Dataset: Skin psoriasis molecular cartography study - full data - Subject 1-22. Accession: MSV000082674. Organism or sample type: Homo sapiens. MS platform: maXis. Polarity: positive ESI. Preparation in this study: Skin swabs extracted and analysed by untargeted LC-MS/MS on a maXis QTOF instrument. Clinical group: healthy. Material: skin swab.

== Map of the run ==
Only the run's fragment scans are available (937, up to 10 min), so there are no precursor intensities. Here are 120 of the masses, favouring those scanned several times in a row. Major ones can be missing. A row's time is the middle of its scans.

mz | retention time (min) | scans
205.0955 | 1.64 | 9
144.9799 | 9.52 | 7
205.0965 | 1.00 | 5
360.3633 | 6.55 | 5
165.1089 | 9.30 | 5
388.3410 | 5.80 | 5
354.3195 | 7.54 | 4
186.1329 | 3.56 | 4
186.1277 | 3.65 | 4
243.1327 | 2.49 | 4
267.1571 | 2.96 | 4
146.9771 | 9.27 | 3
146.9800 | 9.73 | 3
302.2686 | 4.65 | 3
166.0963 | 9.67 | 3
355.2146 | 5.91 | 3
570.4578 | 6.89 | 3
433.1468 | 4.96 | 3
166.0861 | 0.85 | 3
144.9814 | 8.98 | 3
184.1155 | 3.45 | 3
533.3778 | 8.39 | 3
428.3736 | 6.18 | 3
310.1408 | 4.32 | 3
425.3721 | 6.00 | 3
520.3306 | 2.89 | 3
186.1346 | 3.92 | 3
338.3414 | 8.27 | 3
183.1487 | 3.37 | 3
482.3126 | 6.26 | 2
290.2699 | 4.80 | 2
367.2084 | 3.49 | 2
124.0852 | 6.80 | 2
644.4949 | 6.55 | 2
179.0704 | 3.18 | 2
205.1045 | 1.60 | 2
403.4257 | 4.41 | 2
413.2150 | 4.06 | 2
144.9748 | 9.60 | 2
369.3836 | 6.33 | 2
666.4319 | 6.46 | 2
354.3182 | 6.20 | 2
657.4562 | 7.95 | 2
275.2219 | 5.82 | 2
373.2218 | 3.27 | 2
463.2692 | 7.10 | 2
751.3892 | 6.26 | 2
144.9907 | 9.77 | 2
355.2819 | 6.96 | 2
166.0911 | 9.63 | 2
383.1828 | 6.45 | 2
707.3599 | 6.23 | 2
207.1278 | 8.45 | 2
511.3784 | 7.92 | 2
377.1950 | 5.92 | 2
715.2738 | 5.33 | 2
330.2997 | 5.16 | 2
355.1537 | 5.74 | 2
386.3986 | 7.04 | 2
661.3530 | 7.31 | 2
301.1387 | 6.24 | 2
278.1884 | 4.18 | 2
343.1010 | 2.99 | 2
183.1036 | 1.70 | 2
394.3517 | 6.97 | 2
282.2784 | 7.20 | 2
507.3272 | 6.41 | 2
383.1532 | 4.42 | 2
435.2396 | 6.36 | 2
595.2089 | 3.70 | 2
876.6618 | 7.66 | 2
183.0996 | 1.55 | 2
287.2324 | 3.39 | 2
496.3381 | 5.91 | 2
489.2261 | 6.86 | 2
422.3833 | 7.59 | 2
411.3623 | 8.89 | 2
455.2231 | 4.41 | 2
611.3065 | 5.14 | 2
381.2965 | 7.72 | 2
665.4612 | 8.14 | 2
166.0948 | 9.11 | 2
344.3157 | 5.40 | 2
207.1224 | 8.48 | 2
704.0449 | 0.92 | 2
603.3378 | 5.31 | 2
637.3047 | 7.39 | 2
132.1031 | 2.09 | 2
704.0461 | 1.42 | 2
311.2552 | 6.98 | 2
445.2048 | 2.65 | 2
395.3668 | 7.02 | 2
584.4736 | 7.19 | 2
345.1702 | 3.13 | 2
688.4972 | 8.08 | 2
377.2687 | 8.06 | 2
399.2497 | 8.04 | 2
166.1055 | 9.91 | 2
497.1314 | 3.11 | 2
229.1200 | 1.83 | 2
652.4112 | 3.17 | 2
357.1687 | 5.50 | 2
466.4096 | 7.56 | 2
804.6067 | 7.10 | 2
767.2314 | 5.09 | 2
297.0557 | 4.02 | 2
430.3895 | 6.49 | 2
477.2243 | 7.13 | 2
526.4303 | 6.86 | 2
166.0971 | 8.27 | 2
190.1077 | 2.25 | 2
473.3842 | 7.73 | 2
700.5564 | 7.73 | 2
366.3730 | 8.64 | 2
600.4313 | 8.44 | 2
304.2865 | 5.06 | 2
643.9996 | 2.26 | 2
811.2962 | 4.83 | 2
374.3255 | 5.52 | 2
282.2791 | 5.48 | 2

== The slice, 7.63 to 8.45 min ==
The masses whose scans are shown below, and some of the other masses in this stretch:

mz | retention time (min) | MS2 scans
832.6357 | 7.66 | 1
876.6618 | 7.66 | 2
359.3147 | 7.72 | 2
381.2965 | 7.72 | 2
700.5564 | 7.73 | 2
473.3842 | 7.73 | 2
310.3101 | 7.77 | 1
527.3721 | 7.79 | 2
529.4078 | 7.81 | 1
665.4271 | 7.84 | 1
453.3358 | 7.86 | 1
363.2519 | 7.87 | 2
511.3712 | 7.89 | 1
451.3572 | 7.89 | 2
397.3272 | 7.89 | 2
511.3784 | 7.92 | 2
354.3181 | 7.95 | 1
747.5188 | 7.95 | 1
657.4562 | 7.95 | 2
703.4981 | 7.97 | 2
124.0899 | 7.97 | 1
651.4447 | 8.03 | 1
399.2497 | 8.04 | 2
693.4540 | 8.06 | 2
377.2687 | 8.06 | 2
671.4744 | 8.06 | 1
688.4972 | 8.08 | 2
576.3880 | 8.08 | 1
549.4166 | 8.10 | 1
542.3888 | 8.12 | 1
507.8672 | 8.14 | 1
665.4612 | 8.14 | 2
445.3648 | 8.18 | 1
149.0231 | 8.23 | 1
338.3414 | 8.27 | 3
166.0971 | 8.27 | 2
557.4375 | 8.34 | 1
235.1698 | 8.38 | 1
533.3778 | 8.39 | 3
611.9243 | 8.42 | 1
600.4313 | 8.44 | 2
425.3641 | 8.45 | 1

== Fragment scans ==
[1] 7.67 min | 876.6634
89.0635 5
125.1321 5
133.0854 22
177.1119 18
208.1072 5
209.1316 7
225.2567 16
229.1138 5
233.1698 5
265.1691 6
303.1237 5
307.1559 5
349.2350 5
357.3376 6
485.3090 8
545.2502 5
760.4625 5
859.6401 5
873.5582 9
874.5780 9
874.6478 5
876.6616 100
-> Ion formula probably C44H94NO15+. A better scan would help confirm this.

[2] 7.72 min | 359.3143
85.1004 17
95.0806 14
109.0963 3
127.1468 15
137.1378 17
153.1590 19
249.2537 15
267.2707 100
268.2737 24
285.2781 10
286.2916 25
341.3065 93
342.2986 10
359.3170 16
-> The ion is C21H43O4+. A better scan would help confirm this.

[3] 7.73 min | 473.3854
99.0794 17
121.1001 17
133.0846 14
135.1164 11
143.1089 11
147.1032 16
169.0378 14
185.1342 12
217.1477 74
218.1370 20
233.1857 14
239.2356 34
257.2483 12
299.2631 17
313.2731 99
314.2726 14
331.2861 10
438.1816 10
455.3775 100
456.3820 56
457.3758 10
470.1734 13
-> Ion formula probably C27H53O6+. A better scan would help confirm this.

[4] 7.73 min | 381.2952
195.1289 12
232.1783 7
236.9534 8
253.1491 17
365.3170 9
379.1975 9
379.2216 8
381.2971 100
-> Ion formula probably C21H42NaO4+. Another ion of the same compound would help confirm this.

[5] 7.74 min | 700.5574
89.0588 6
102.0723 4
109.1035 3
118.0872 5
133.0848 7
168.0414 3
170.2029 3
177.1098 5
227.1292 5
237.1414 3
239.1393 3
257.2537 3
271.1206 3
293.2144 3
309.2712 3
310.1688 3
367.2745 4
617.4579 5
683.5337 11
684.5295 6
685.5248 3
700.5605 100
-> Ion formula probably C36H78NO11+. A better scan would help confirm this.

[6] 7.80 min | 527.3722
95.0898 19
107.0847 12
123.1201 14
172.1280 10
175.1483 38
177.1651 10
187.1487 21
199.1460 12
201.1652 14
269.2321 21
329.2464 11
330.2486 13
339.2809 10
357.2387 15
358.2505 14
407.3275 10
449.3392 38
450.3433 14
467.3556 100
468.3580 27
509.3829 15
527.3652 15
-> Ion formula probably C33H51O5+. A better scan would help confirm this.

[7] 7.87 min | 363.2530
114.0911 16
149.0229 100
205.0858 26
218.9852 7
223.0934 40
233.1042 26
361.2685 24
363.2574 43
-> Ion formula probably C22H35O4+. Class: Benzene and substituted derivatives.
Possible structures for C22H34O4 [M+H]+ (probability): Butyl decyl phthalate, CCCCCCCCCCOC(=O)c1ccccc1C(=O)OCCCC, p=0.20 | 1-O-butyl 2-O-decan-2-yl benzene-1,2-dicarboxylate, CCCCCCCCC(C)OC(=O)c1ccccc1C(=O)OCCCC, p=0.05 | Diheptyl phthalate, CCCCCCCOC(=O)c1ccccc1C(=O)OCCCCCCC, p=0.04 | Diisoheptyl phthalate, CC(C)CCCCOC(=O)c1ccccc1C(=O)OCCCCC(C)C, p=0.04 | none of these, p=0.67
Peaks: m/z 149.0229 C8H5O3+ | m/z 205.0858 C12H13O3+

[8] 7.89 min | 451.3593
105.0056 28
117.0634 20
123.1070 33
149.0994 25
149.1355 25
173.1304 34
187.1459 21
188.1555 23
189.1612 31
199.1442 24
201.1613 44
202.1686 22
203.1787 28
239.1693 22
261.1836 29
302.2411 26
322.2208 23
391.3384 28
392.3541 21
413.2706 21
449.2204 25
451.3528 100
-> The ion is C31H47O2+. A better scan would help confirm this. Some main peaks are unassigned, so the spectrum may be mixed.

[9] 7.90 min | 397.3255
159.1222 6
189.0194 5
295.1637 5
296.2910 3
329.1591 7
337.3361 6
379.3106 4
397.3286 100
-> Ion formula probably C22H46NaO4+. Another ion of the same compound would help confirm this.

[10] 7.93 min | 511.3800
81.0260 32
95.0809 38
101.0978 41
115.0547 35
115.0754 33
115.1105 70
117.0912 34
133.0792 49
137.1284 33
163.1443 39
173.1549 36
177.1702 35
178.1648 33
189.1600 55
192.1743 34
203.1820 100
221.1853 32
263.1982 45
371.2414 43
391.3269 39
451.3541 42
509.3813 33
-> Ion formula probably C33H51O4+. A better scan would help confirm this. Some main peaks are unassigned, so the spectrum may be mixed.

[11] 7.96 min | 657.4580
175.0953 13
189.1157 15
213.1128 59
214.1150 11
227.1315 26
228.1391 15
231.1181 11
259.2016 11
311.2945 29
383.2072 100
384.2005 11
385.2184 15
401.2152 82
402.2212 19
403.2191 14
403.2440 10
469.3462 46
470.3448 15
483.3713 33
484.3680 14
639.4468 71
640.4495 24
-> Ion formula probably C36H65O10+.
Peaks: m/z 175.0953 C8H15O4+ | m/z 213.1128 C11H17O4+ | m/z 231.1181 C18H15+ | m/z 311.2945 C20H39O2+ | m/z 383.2072 C20H31O7+ | m/z 401.2152 C20H33O8+ | m/z 483.3713 C28H51O6+ | m/z 639.4468 C36H63O9+

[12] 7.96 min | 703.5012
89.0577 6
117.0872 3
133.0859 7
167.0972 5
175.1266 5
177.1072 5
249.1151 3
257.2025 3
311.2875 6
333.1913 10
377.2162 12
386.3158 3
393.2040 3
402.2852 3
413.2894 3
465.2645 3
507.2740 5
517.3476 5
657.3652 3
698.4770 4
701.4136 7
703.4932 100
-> Ion formula probably C36H72NaO11+. Another ion of the same compound would help confirm this.

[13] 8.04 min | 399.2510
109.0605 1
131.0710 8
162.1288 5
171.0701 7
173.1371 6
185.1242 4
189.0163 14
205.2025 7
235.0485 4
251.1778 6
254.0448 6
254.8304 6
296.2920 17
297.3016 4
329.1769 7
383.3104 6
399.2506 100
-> Ion formula probably C23H36NaO4+. A better scan would help confirm this.

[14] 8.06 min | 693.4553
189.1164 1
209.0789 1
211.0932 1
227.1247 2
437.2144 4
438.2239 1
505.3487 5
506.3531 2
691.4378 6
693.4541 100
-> The ion is C37H66NaO10+. Class: Glycerolipids.
Peaks: m/z 209.0789 C9H14NaO4+ | m/z 211.0932 C9H16NaO4+ | m/z 227.1247 C10H20NaO4+ | m/z 437.2144 C21H34NaO8+ | m/z 438.2239 C21H35NaO8+• | m/z 693.4541 C37H66NaO10+ (precursor)

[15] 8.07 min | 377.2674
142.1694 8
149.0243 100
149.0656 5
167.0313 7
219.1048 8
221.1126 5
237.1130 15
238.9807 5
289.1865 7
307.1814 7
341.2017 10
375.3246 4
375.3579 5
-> Likely formula C23H36O4 ([M+H]+, ion C23H37O4+). Class: Benzene and substituted derivatives. A better scan would help confirm this.
Possible structures for C23H36O4 [M+H]+ (probability): 1-O-decyl 4-O-(3-methylbutyl) benzene-1,4-dicarboxylate, CCCCCCCCCCOC(=O)c1ccc(C(=O)OCCC(C)C)cc1, p=0.08 | 4-O-decan-2-yl 1-O-pentyl benzene-1,4-dicarboxylate, CCCCCCCCC(C)OC(=O)c1ccc(C(=O)OCCCCC)cc1, p=0.04 | 4-O-decyl 1-O-pentyl benzene-1,4-dicarboxylate, CCCCCCCCCCOC(=O)c1ccc(C(=O)OCCCCC)cc1, p=0.04 | 2-O-decan-2-yl 1-O-pentyl benzene-1,2-dicarboxylate, CCCCCCCCC(C)OC(=O)c1ccccc1C(=O)OCCCCC, p=0.04 | none of these, p=0.80
Peaks: m/z 149.0243 C8H5O3+ | m/z 237.1130 C13H17O4+

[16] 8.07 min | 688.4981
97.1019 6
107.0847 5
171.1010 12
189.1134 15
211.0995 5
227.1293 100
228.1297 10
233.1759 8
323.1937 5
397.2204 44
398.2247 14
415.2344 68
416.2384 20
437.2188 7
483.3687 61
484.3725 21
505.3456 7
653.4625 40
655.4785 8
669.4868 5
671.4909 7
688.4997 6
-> Ion formula probably C37H70NO10+.
Peaks: m/z 97.1019 C7H13+ | m/z 107.0847 C8H11+ | m/z 171.1010 C9H15O3+ | m/z 189.1134 C9H17O4+ | m/z 227.1293 C12H19O4+ | m/z 233.1759 C12H25O4+ | m/z 415.2344 C21H35O8+ | m/z 483.3687 C28H51O6+ | m/z 653.4625 C37H65O9+ | m/z 688.4997 C37H70NO10+ (precursor)

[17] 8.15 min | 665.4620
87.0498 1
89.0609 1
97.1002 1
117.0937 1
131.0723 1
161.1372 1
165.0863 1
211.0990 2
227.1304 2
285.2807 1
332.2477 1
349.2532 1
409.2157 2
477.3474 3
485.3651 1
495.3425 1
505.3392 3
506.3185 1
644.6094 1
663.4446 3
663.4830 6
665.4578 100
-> Ion formula probably C36H66NaO9+. Another ion of the same compound would help confirm this.

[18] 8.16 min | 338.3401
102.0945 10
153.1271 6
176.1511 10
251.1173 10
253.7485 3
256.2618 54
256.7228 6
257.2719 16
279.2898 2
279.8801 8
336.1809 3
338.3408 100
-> [M+H]+ of C22H43NO; a weak lead is N-cyclohexylhexadecanamide, CCCCCCCCCCCCCCCC(=O)NC1CCCCC1 or something close to it. A better scan would help confirm this.
Peaks: m/z 153.1271 C10H17O+ | m/z 256.2618 C16H34NO+ | m/z 338.3408 C22H44NO+ (precursor)

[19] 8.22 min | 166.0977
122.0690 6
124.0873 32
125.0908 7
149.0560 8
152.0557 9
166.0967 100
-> Ion formula probably C8H12N3O+.
Peaks: m/z 124.0873 C6H10N3+ | m/z 166.0967 C8H12N3O+ (precursor)

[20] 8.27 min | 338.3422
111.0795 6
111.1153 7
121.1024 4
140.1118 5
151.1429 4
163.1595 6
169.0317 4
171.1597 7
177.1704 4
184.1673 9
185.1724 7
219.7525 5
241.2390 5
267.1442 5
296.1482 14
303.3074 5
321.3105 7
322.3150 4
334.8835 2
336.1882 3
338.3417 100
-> Ion formula probably C22H44NO+.

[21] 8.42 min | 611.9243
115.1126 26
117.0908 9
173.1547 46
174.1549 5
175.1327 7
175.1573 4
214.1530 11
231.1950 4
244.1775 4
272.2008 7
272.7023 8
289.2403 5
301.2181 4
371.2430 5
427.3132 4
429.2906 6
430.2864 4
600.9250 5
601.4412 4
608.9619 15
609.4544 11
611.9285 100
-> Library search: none. No confident formula. Low-mass fragments fit 173.1547 C10H21O2+, 115.1126 C7H15O+.

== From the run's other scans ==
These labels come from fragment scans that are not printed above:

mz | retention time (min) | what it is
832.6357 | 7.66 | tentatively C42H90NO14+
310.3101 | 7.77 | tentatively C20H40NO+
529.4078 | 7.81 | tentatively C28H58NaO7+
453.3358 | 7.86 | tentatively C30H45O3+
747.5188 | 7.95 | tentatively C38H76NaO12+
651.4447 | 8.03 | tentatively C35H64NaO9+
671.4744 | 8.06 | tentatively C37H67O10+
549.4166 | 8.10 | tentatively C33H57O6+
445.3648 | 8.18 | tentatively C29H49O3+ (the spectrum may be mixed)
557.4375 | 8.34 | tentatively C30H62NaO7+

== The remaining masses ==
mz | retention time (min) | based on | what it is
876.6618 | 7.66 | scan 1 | tentatively C44H94NO15+
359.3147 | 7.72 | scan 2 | probably C21H43O4+
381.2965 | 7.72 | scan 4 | tentatively C21H42NaO4+
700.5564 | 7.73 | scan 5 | tentatively C36H78NO11+
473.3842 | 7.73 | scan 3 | tentatively C27H53O6+
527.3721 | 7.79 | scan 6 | tentatively C33H51O5+
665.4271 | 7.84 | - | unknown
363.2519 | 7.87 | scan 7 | tentatively C22H35O4+
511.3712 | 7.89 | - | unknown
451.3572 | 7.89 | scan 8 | probably C31H47O2+ (the spectrum may be mixed)
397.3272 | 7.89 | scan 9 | tentatively C22H46NaO4+
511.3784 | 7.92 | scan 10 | tentatively C33H51O4+ (the spectrum may be mixed)
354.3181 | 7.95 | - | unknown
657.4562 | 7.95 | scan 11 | tentatively C36H65O10+
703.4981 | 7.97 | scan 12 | tentatively C36H72NaO11+
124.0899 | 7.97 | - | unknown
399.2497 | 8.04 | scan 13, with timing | probably [M+Na]+ of the molecule that gives 377.2687 (C23H36O4)
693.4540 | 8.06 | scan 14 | C37H66NaO10+
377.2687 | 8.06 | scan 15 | probably C23H36O4 [M+H]+
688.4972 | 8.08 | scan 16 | tentatively C37H70NO10+
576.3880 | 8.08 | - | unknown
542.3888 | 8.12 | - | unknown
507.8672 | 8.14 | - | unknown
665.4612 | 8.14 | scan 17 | tentatively C36H66NaO9+
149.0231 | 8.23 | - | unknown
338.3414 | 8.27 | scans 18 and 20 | tentatively N-cyclohexylhexadecanamide or an isomer, C22H43NO [M+H]+, usually a lab contaminant
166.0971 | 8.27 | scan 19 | tentatively C8H12N3O+
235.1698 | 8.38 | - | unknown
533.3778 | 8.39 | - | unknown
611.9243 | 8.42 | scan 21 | unknown
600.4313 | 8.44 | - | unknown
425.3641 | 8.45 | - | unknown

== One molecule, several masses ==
- At 8.06 min, 2 masses probably come from one molecule, C23H36O4: 377.2687 [M+H]+ and 399.2497 [M+Na]+.